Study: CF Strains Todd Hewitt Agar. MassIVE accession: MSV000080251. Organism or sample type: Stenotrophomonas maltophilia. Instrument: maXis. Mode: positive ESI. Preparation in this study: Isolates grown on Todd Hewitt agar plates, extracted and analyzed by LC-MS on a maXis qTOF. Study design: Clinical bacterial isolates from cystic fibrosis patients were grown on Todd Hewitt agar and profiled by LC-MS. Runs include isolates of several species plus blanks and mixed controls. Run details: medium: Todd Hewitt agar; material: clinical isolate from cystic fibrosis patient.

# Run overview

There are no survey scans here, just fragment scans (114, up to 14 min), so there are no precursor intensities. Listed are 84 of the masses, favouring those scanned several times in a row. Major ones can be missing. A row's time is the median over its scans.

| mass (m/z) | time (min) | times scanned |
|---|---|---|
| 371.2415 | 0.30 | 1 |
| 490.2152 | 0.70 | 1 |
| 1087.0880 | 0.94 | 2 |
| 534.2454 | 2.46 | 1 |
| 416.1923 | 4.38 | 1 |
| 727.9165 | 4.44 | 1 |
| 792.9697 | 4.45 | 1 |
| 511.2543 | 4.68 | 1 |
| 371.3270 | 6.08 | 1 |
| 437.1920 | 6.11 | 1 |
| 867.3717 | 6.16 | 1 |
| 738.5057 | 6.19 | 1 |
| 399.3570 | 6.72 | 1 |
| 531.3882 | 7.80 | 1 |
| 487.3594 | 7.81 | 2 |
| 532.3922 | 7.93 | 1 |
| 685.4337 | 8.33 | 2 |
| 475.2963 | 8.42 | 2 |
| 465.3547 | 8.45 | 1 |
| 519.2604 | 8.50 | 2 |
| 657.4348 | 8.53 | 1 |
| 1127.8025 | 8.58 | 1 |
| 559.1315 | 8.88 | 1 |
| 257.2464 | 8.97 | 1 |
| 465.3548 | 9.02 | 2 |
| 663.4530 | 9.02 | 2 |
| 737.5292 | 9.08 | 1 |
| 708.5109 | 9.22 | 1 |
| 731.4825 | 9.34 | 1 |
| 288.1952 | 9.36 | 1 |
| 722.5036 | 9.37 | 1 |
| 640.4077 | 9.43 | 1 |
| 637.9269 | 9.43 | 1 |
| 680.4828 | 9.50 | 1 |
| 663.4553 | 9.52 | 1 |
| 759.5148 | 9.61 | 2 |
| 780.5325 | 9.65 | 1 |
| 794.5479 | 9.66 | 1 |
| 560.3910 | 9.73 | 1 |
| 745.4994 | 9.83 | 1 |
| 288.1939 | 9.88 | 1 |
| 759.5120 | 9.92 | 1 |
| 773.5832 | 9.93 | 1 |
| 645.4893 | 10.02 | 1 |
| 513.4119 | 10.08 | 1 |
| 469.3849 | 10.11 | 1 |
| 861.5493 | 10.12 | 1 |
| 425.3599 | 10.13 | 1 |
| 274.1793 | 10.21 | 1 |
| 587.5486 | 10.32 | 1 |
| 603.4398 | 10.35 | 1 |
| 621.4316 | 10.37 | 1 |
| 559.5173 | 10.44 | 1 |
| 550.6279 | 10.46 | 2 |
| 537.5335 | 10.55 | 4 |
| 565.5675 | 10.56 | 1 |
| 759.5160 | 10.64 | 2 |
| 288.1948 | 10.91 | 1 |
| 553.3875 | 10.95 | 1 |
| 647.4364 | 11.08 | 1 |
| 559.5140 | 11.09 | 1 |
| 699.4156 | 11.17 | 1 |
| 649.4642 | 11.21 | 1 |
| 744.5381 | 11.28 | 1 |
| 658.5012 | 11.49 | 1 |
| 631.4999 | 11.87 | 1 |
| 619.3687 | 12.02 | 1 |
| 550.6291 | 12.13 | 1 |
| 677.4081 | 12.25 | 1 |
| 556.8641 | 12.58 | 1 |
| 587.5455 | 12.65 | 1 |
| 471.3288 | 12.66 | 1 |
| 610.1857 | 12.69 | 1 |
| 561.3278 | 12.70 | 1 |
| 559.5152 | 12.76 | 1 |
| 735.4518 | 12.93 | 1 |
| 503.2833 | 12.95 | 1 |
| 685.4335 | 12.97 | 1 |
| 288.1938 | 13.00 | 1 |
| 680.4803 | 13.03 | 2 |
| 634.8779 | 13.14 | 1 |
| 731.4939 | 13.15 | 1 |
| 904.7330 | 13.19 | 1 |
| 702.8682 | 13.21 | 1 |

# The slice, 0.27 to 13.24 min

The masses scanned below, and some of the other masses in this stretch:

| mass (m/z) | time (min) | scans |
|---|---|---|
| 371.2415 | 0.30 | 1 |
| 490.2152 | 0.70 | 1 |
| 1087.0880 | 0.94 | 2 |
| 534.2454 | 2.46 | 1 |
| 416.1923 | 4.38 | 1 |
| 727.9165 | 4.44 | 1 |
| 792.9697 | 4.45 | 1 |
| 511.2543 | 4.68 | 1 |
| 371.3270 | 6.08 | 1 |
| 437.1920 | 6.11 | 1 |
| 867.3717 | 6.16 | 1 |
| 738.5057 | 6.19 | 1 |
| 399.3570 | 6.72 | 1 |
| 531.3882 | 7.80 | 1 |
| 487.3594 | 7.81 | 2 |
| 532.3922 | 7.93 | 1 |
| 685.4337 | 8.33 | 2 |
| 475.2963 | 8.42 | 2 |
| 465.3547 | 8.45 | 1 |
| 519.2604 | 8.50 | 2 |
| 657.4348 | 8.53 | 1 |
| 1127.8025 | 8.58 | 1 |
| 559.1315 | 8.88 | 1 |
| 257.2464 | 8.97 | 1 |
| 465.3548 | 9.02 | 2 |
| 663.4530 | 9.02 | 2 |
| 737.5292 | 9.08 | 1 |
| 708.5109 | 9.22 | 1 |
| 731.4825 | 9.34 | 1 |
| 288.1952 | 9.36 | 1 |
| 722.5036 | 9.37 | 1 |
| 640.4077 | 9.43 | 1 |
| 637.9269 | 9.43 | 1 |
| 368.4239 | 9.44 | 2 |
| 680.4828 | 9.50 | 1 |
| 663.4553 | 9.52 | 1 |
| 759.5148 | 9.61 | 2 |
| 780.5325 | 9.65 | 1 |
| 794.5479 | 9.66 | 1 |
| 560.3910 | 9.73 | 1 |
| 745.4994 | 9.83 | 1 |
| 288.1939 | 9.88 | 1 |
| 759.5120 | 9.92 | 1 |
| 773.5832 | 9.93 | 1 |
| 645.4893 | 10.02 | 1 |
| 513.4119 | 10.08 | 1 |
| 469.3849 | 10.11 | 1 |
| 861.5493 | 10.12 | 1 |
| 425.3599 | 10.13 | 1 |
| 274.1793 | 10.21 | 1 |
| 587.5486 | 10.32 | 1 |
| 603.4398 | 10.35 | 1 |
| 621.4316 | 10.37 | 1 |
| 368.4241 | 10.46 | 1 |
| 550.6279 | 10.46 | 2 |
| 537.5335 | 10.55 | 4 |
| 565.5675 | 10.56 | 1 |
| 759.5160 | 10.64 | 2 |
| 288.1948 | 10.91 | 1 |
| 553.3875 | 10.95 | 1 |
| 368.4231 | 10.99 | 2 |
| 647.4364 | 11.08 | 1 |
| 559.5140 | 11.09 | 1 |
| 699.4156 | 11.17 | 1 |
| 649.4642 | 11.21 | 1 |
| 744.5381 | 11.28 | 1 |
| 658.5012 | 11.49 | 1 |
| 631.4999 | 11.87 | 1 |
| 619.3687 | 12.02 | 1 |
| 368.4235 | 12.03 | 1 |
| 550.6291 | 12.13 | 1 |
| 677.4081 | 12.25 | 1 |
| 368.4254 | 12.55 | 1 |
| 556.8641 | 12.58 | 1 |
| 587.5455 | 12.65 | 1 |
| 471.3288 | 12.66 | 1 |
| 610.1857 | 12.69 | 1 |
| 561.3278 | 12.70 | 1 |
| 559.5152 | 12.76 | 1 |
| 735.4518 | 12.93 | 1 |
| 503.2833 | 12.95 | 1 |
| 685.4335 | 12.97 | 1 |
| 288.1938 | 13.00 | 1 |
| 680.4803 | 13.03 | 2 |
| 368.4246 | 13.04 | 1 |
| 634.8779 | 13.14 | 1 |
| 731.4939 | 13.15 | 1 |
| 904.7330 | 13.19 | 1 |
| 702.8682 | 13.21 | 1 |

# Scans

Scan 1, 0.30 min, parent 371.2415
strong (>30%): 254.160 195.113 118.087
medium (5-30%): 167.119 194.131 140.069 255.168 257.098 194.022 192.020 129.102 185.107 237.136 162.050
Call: By mass alone: 118.087 C5H12NO2+. No confident formula. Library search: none.

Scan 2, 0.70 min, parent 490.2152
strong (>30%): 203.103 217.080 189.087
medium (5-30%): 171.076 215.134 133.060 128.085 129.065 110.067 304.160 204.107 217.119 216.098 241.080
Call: No confident formula. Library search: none.

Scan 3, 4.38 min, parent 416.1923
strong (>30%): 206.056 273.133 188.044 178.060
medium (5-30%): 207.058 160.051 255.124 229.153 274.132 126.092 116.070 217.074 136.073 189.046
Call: By mass alone: 126.092 C7H12NO+, 116.070 C5H10NO2+. No confident formula. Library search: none.

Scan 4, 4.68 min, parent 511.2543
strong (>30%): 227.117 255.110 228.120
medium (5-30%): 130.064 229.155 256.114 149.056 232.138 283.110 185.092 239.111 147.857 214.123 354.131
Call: Likely formula C27H34N4O6 ([M+H]+, ion C27H35N4O6+). A better scan would help confirm this. Estimated probability 0.89.

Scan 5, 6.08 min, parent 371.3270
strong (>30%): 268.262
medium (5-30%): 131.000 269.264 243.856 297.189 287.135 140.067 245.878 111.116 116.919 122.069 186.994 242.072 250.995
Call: Ion formula probably C21H43N2O3+. Some main peaks are unassigned, so the spectrum may be mixed.

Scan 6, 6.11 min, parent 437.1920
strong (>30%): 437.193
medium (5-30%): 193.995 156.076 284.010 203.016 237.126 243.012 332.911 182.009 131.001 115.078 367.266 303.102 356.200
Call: Ion formula probably C24H30NaO6+. Another ion of the same compound would help confirm this.

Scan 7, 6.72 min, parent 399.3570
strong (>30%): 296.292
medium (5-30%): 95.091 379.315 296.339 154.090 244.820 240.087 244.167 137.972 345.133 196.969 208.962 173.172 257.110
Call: Ion formula probably C23H47N2O3+. Some main peaks are unassigned, so the spectrum may be mixed.

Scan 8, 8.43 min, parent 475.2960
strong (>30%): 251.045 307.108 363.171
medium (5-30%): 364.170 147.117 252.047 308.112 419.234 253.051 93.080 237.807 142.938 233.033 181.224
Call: Precursor loses C4H8 to 419.234. Assigned product ions: 419.234 C24H36O4P+, 363.171 C20H28O4P+, 307.108 C16H20O4P+, 251.045 C12H12O4P+, 147.117 C11H15+. Likely formula C28H43O4P ([M+H]+, ion C28H44O4P+). Estimated probability 0.77.
Possible structures for C28H43O4P [M+H]+ (probability):
- CC(C)(C)CC(C)(C)c1ccc(OP(=O)(O)Oc2ccc(C(C)(C)CC(C)(C)C)cc2)cc1 (0.29)
- bis(4-octylphenyl) hydrogen phosphate, CCCCCCCCc1ccc(OP(=O)(O)Oc2ccc(CCCCCCCC)cc2)cc1 (0.04)
- bis(2,4-ditert-butylphenyl) hydrogen phosphate, CC(C)(C)c1ccc(OP(=O)(O)Oc2ccc(C(C)(C)C)cc2C(C)(C)C)c(C(C)(C)C)c1 (0.04)
- other (0.63)

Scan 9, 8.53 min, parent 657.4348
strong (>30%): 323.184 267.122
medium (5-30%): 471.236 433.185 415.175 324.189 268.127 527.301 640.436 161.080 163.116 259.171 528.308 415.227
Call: Likely formula C39H60O8 ([M+H]+, ion C39H61O8+). A better scan would help confirm this. Estimated probability 0.70.
Possible structures for C39H60O8 [M+H]+ (probability):
- CC(C)(C)c1cc(CCC(=O)OCC(CO)(CO)COC(=O)CCc2cc(C(C)(C)C)c(O)c(C(C)(C)C)c2)cc(C(C)(C)C)c1O (0.24)
- CC(C)(C)c1cc(CCC(=O)OCC(C)(COC(=O)CCc2cc(C(C)(C)C)c(O)c(C(C)(C)C)c2)C(O)O)cc(C(C)(C)C)c1O (0.07)
- CC(C)(C)c1cc(CCC(=O)OCOCCCOCOC(=O)CCc2cc(C(C)(C)C)c(O)c(C(C)(C)C)c2)cc(C(C)(C)C)c1O (0.03)
- other (0.66)

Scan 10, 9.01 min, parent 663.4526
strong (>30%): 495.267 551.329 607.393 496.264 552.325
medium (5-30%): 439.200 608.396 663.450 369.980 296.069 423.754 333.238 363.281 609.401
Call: Fragments: 551.329 C34H48O4P+, 495.267 C30H40O4P+. [M+H]+ of C42H63O4P; a weak lead is Tris(2,4-di-tert-butylphenyl)phosphate, CC(C)(C)c1ccc(OP(=O)(Oc2ccc(C(C)(C)C)cc2C(C)(C)C)Oc2ccc(C(C)(C)C)cc2C(C)(C)C)c(C(C)(C)C)c1 or something close to it. Estimated probability 0.58. Class: Organic phosphoric acids and derivatives.
Possible structures for C42H63O4P [M+H]+ (probability):
- Tris(2,4-di-tert-butylphenyl)phosphate, CC(C)(C)c1ccc(OP(=O)(Oc2ccc(C(C)(C)C)cc2C(C)(C)C)Oc2ccc(C(C)(C)C)cc2C(C)(C)C)c(C(C)(C)C)c1 (0.44)
- tris(2,6-ditert-butylphenyl) phosphate, CC(C)(C)c1cccc(C(C)(C)C)c1OP(=O)(Oc1c(C(C)(C)C)cccc1C(C)(C)C)Oc1c(C(C)(C)C)cccc1C(C)(C)C (0.06)
- other (0.50)

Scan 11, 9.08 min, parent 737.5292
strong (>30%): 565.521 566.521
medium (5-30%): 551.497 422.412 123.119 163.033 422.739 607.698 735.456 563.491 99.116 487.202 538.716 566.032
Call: Assigned product ions: 565.521 C36H69O4+, 99.116 C7H15+. Ion formula probably C39H78O10P+. Estimated probability 0.58.

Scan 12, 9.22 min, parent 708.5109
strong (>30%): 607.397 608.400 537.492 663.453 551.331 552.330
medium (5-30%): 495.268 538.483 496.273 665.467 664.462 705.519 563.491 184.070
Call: Precursor loses C2H7N to 663.453. No confident formula. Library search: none.

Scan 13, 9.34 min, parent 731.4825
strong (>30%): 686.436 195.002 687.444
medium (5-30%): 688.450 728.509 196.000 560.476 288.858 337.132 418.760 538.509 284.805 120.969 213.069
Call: Assigned ions: 195.002 C3H9NaO6P+, 120.969 C2H2O4P+. Ion formula probably C37H73NaO10P+. Some main peaks are unassigned, so the spectrum may be mixed.

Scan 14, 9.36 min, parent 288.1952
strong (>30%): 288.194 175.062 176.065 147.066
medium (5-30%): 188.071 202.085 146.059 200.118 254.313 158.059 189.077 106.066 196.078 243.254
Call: Fragment formulas: 202.085 C12H12NO2+, 188.071 C11H10NO2+. The ion is C18H26NO2+.

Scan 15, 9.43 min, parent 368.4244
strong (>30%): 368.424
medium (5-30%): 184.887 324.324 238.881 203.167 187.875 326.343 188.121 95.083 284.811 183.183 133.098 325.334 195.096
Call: Ion formula probably C25H54N+. A better scan would help confirm this.

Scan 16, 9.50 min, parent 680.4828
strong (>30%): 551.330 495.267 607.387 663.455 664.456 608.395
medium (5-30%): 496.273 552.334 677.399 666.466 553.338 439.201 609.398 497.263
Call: Precursor loses NH3 to 663.455. Fragment formulas: 666.466 C41H65NO4P+, 663.455 C42H64O4P+, 607.387 C38H56O4P+, 553.338 C34H50O4P+, 551.330 C34H48O4P+, 495.267 C30H40O4P+. Likely Tris(2,4-di-tert-butylphenyl)phosphate, CC(C)(C)c1ccc(OP(=O)(Oc2ccc(C(C)(C)C)cc2C(C)(C)C)Oc2ccc(C(C)(C)C)cc2C(C)(C)C)c(C(C)(C)C)c1 or a close isomer (C42H63O4P, [M+NH4]+). Estimated probability 0.80.
Possible structures for C42H63O4P [M+NH4]+ (probability):
- Tris(2,4-di-tert-butylphenyl)phosphate, CC(C)(C)c1ccc(OP(=O)(Oc2ccc(C(C)(C)C)cc2C(C)(C)C)Oc2ccc(C(C)(C)C)cc2C(C)(C)C)c(C(C)(C)C)c1 (0.39)
- other (0.61)

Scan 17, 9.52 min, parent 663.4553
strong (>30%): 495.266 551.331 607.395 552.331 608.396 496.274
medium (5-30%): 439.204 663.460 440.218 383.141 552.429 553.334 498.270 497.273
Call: Appears at about the same time as scan 16, and the two masses fit one molecule, C42H63O4P, as [M+NH4]+ there and [M+H]+ here. Fragment formulas: 551.331 C34H48O4P+, 495.266 C30H40O4P+, 439.204 C26H32O4P+, 383.141 C22H24O4P+. [M+H]+ of C42H63O4P; best candidate, uncertain: Tris(2,4-di-tert-butylphenyl)phosphate, CC(C)(C)c1ccc(OP(=O)(Oc2ccc(C(C)(C)C)cc2C(C)(C)C)Oc2ccc(C(C)(C)C)cc2C(C)(C)C)c(C(C)(C)C)c1. Estimated probability 0.57. Class: Organic phosphoric acids and derivatives.
Possible structures for C42H63O4P [M+H]+ (probability):
- Tris(2,4-di-tert-butylphenyl)phosphate, CC(C)(C)c1ccc(OP(=O)(Oc2ccc(C(C)(C)C)cc2C(C)(C)C)Oc2ccc(C(C)(C)C)cc2C(C)(C)C)c(C(C)(C)C)c1 (0.57)
- other (0.43)

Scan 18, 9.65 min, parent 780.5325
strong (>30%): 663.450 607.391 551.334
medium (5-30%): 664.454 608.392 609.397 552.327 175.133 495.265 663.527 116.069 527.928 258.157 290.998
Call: By mass alone: 116.069 C5H10NO2+. No confident formula. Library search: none.

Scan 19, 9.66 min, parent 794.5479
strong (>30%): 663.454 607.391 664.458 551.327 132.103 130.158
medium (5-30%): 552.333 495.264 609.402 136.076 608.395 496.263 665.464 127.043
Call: By mass alone: 132.103 C6H14NO2+, 130.158 C8H20N+. No confident formula. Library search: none.

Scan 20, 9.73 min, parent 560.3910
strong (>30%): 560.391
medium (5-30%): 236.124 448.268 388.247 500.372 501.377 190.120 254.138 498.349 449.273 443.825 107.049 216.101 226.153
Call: Likely formula C31H55NO6 ([M+Na]+, ion C31H55NNaO6+). A better scan would help confirm this. Estimated probability 0.77.

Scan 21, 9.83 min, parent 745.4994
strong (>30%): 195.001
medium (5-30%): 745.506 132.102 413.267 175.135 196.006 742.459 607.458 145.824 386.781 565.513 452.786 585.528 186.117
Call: Fragments: 607.458 C36H63O7+, 413.267 C19H42O7P+, 195.001 C3H9NaO6P+. Ion formula probably C38H75NaO10P+.

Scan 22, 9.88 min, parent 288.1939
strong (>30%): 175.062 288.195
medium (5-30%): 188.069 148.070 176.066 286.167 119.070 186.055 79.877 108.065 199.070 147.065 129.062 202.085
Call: Assigned product ions: 202.085 C12H12NO2+, 188.069 C11H10NO2+. Ion formula probably C18H26NO2+. Estimated probability 0.81. Class: Quinolines and derivatives.

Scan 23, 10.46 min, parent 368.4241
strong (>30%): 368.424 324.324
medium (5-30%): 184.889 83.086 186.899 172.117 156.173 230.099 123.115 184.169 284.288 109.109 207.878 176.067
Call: Ion formula probably C25H54N+. A better scan would help confirm this.

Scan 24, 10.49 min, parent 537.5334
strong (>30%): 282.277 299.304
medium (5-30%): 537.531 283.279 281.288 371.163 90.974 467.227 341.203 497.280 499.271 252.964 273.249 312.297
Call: Assigned product ions: 299.304 C18H39N2O+, 282.277 C18H36NO+. Likely formula C34H68N2O2 ([M+H]+, ion C34H69N2O2+).

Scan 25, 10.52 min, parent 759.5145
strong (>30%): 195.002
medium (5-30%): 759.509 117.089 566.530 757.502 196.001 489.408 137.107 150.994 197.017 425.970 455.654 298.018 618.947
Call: Assigned product ions: 489.408 C28H58O4P+, 197.017 C3H11NaO6P+, 195.002 C3H9NaO6P+. Ion formula probably C39H77NaO10P+.

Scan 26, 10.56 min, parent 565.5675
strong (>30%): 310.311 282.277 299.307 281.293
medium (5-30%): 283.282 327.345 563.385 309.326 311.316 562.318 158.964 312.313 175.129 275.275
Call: Assigned product ions: 310.311 C20H40NO+, 299.307 C18H39N2O+, 282.277 C18H36NO+, 281.293 C18H37N2+. Ion formula probably C36H73N2O2+. Estimated probability 0.58.
Possible structures for C36H72N2O2 [M+H]+ (probability):
- N-[2-(hexadecanoylamino)ethyl]octadecanamide, CCCCCCCCCCCCCCCCCC(=O)NCCNC(=O)CCCCCCCCCCCCCCC (0.29)
- other (0.71)

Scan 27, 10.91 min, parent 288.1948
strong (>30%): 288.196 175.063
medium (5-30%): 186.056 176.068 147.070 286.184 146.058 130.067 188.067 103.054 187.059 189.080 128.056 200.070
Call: The ion is C18H26NO2+.

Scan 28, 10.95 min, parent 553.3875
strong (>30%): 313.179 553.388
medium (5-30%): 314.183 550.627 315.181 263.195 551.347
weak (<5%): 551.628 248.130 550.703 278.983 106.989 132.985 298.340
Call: Fragments: 313.179 C15H30NaO3S+, 263.195 C15H28NaO2+. Ion formula probably C30H58NaO5S+. Estimated probability 0.71.
Possible structures for C30H58O5S [M+Na]+ (probability):
- Didodecyl 3,3'-sulphinylbispropionate, CCCCCCCCCCCCOC(=O)CC[S+]([O-])CCC(=O)OCCCCCCCCCCCC (0.37)
- other (0.63)

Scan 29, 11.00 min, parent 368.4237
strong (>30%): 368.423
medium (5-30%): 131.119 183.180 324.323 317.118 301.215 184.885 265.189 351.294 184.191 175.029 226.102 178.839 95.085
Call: Ion formula probably C25H54N+. A better scan would help confirm this.

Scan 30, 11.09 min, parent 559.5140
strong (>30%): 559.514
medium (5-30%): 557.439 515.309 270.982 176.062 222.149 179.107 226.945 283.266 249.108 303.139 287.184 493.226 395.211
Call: Ion formula probably C34H68N2NaO2+. Another ion of the same compound would help confirm this.

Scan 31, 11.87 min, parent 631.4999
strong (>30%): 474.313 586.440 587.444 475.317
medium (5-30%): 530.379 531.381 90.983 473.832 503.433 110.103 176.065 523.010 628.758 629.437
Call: Precursor loses C2H7N to 586.440. No confident formula. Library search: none.

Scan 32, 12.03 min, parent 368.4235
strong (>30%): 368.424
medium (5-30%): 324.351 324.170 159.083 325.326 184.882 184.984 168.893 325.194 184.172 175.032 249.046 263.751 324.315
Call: Ion formula probably C25H54N+. A better scan would help confirm this.

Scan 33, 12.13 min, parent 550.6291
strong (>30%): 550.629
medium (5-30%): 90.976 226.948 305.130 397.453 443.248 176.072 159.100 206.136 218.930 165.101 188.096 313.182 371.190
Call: Ion formula probably C38H80N+. A better scan would help confirm this. Some main peaks are unassigned, so the spectrum may be mixed.

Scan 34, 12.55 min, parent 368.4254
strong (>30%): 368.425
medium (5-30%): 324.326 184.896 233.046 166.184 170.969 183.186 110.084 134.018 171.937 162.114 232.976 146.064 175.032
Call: Ion formula probably C25H54N+. A better scan would help confirm this.

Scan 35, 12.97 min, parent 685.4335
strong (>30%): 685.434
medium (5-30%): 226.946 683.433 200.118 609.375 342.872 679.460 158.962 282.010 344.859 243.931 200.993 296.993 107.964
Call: Ion formula probably C42H63NaO4P+. Another ion of the same compound would help confirm this. Some main peaks are unassigned, so the spectrum may be mixed.

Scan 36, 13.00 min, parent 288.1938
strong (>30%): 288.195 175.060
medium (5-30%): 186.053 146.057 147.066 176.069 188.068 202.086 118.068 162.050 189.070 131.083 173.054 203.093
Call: The ion is C18H26NO2+. A better scan would help confirm this. Some main peaks are unassigned, so the spectrum may be mixed.

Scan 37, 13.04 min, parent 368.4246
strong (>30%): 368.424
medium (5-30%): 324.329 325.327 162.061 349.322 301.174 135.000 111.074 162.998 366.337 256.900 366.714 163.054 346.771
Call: Ion formula probably C25H54N+. A better scan would help confirm this.

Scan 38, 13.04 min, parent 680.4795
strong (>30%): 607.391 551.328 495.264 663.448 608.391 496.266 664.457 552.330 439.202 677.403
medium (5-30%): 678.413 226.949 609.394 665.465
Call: Precursor loses NH3 to 663.448. Fragments: 663.448 C42H64O4P+, 607.391 C38H56O4P+, 551.328 C34H48O4P+, 495.264 C30H40O4P+, 439.202 C26H32O4P+. Likely Tris(2,4-di-tert-butylphenyl)phosphate, CC(C)(C)c1ccc(OP(=O)(Oc2ccc(C(C)(C)C)cc2C(C)(C)C)Oc2ccc(C(C)(C)C)cc2C(C)(C)C)c(C(C)(C)C)c1 or a close isomer (C42H63O4P, [M+NH4]+). Estimated probability 0.80.
Possible structures for C42H63O4P [M+NH4]+ (probability):
- Tris(2,4-di-tert-butylphenyl)phosphate, CC(C)(C)c1ccc(OP(=O)(Oc2ccc(C(C)(C)C)cc2C(C)(C)C)Oc2ccc(C(C)(C)C)cc2C(C)(C)C)c(C(C)(C)C)c1 (0.41)
- other (0.59)

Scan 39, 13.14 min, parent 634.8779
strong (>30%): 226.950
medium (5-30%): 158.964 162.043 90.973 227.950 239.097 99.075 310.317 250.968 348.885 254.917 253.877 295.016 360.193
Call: Reads as salt cluster ion. A better scan would help confirm this. Estimated probability 0.72.

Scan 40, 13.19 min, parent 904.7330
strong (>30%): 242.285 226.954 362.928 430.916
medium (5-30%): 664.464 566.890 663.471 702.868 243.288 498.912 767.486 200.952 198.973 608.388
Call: Ion formula probably C58H98NO6+. A better scan would help confirm this. Some main peaks are unassigned, so the spectrum may be mixed.

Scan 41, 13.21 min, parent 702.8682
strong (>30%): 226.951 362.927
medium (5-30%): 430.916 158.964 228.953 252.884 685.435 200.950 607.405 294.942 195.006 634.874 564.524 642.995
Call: Reads as salt cluster ion. A better scan would help confirm this. Estimated probability 0.87.

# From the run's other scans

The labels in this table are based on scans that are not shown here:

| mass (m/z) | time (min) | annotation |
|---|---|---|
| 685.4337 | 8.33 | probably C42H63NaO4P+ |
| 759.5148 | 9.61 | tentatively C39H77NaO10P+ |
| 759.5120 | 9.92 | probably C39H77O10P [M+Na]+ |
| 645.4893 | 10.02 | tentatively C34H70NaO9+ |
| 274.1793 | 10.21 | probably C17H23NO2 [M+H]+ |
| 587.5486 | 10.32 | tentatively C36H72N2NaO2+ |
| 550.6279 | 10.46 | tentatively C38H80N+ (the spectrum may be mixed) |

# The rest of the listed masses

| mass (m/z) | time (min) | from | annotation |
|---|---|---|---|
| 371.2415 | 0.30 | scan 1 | no label |
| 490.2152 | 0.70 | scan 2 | no label |
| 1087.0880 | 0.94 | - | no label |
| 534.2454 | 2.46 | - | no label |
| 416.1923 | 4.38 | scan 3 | no label |
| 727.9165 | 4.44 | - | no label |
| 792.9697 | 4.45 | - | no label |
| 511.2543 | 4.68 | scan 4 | probably C27H34N4O6 [M+H]+ |
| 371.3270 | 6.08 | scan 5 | tentatively C21H43N2O3+ (the spectrum may be mixed) |
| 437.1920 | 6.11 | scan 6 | tentatively C24H30NaO6+ |
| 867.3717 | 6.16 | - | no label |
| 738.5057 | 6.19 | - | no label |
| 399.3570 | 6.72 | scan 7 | tentatively C23H47N2O3+ (the spectrum may be mixed) |
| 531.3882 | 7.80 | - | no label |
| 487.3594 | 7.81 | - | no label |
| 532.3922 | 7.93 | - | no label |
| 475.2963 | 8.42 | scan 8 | probably C28H43O4P [M+H]+ |
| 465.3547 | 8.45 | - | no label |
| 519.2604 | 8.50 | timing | probably [M+2Na-H]+ of the molecule that gives 475.2963 (C28H43O4P) |
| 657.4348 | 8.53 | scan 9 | probably C39H60O8 [M+H]+ |
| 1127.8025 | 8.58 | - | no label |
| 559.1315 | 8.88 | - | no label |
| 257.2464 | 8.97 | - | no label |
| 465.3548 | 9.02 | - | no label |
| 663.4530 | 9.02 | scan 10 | tentatively Tris(2,4-di-tert-butylphenyl)phosphate or an isomer, C42H63O4P [M+H]+, usually a lab contaminant |
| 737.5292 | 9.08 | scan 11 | tentatively C39H78O10P+ |
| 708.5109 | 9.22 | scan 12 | no label |
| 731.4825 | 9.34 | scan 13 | tentatively C37H73NaO10P+ (the spectrum may be mixed) |
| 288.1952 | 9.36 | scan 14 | probably C18H26NO2+ |
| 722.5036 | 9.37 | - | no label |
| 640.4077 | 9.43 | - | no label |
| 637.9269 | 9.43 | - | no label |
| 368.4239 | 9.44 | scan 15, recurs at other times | tentatively C25H54N+ (perhaps background, or a peak's tail) |
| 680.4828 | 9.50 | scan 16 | likely Tris(2,4-di-tert-butylphenyl)phosphate or an isomer, C42H63O4P [M+NH4]+, usually a lab contaminant |
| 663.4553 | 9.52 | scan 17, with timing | probably [M+H]+ of the molecule that gives 680.4828 (likely Tris(2,4-di-tert-butylphenyl)phosphate or an isomer), usually a lab contaminant |
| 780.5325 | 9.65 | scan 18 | no label |
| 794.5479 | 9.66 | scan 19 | no label |
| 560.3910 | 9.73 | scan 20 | probably C31H55NO6 [M+Na]+ |
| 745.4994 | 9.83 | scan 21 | tentatively C38H75NaO10P+ |
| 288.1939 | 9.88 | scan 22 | tentatively C18H26NO2+ |
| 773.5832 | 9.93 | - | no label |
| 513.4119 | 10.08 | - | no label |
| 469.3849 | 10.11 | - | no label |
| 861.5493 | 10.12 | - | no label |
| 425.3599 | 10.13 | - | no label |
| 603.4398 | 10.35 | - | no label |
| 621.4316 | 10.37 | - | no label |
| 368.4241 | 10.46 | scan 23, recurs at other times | tentatively C25H54N+ (perhaps background, or a peak's tail) |
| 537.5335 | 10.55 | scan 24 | probably C34H68N2O2 [M+H]+ |
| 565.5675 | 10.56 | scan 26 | tentatively C36H73N2O2+ |
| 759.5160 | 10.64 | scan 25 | tentatively C39H77NaO10P+ |
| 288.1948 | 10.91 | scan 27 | probably C18H26NO2+ |
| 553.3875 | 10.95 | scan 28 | tentatively C30H58NaO5S+ |
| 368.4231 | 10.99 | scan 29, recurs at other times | tentatively C25H54N+ (perhaps background, or a peak's tail) |
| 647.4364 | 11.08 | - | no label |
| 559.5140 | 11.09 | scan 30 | tentatively C34H68N2NaO2+ |
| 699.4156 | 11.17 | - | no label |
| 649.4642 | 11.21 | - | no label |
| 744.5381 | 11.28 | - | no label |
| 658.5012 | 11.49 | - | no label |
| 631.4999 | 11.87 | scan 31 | no label |
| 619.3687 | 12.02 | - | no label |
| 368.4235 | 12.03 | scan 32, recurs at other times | tentatively C25H54N+ (perhaps background, or a peak's tail) |
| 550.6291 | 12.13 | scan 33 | tentatively C38H80N+ (the spectrum may be mixed) |
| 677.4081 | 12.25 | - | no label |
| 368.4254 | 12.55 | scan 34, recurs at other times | tentatively C25H54N+ (perhaps background, or a peak's tail) |
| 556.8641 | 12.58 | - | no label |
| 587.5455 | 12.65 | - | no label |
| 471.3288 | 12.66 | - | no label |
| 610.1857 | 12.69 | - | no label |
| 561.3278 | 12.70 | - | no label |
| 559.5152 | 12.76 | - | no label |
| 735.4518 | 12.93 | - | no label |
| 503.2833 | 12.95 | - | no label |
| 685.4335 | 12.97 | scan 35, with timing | probably [M+Na]+ of the molecule that gives 680.4803 (likely Tris(2,4-di-tert-butylphenyl)phosphate or an isomer), usually a lab contaminant |
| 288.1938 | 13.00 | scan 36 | probably C18H26NO2+ (the spectrum may be mixed) |
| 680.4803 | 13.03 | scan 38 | likely Tris(2,4-di-tert-butylphenyl)phosphate or an isomer, C42H63O4P [M+NH4]+, usually a lab contaminant |
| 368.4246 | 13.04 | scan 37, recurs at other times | tentatively C25H54N+ (perhaps background, or a peak's tail) |
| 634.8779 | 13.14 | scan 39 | probably a salt cluster ion |
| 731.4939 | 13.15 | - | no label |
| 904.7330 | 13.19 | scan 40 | tentatively C58H98NO6+ (the spectrum may be mixed) |
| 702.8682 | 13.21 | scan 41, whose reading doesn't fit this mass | no label |

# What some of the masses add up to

- At 8.42 min, 2 masses probably come from one molecule, C28H43O4P: 475.2963 [M+H]+ and 519.2604 [M+2Na-H]+.
- At 9.50 min, 2 masses probably come from one molecule, likely Tris(2,4-di-tert-butylphenyl)phosphate or an isomer (C42H63O4P), usually a lab contaminant: 680.4828 [M+NH4]+ and 663.4553 [M+H]+.
- At 13.03 min, 2 masses probably come from one molecule, likely Tris(2,4-di-tert-butylphenyl)phosphate or an isomer (C42H63O4P), usually a lab contaminant: 680.4803 [M+NH4]+ and 685.4335 [M+Na]+.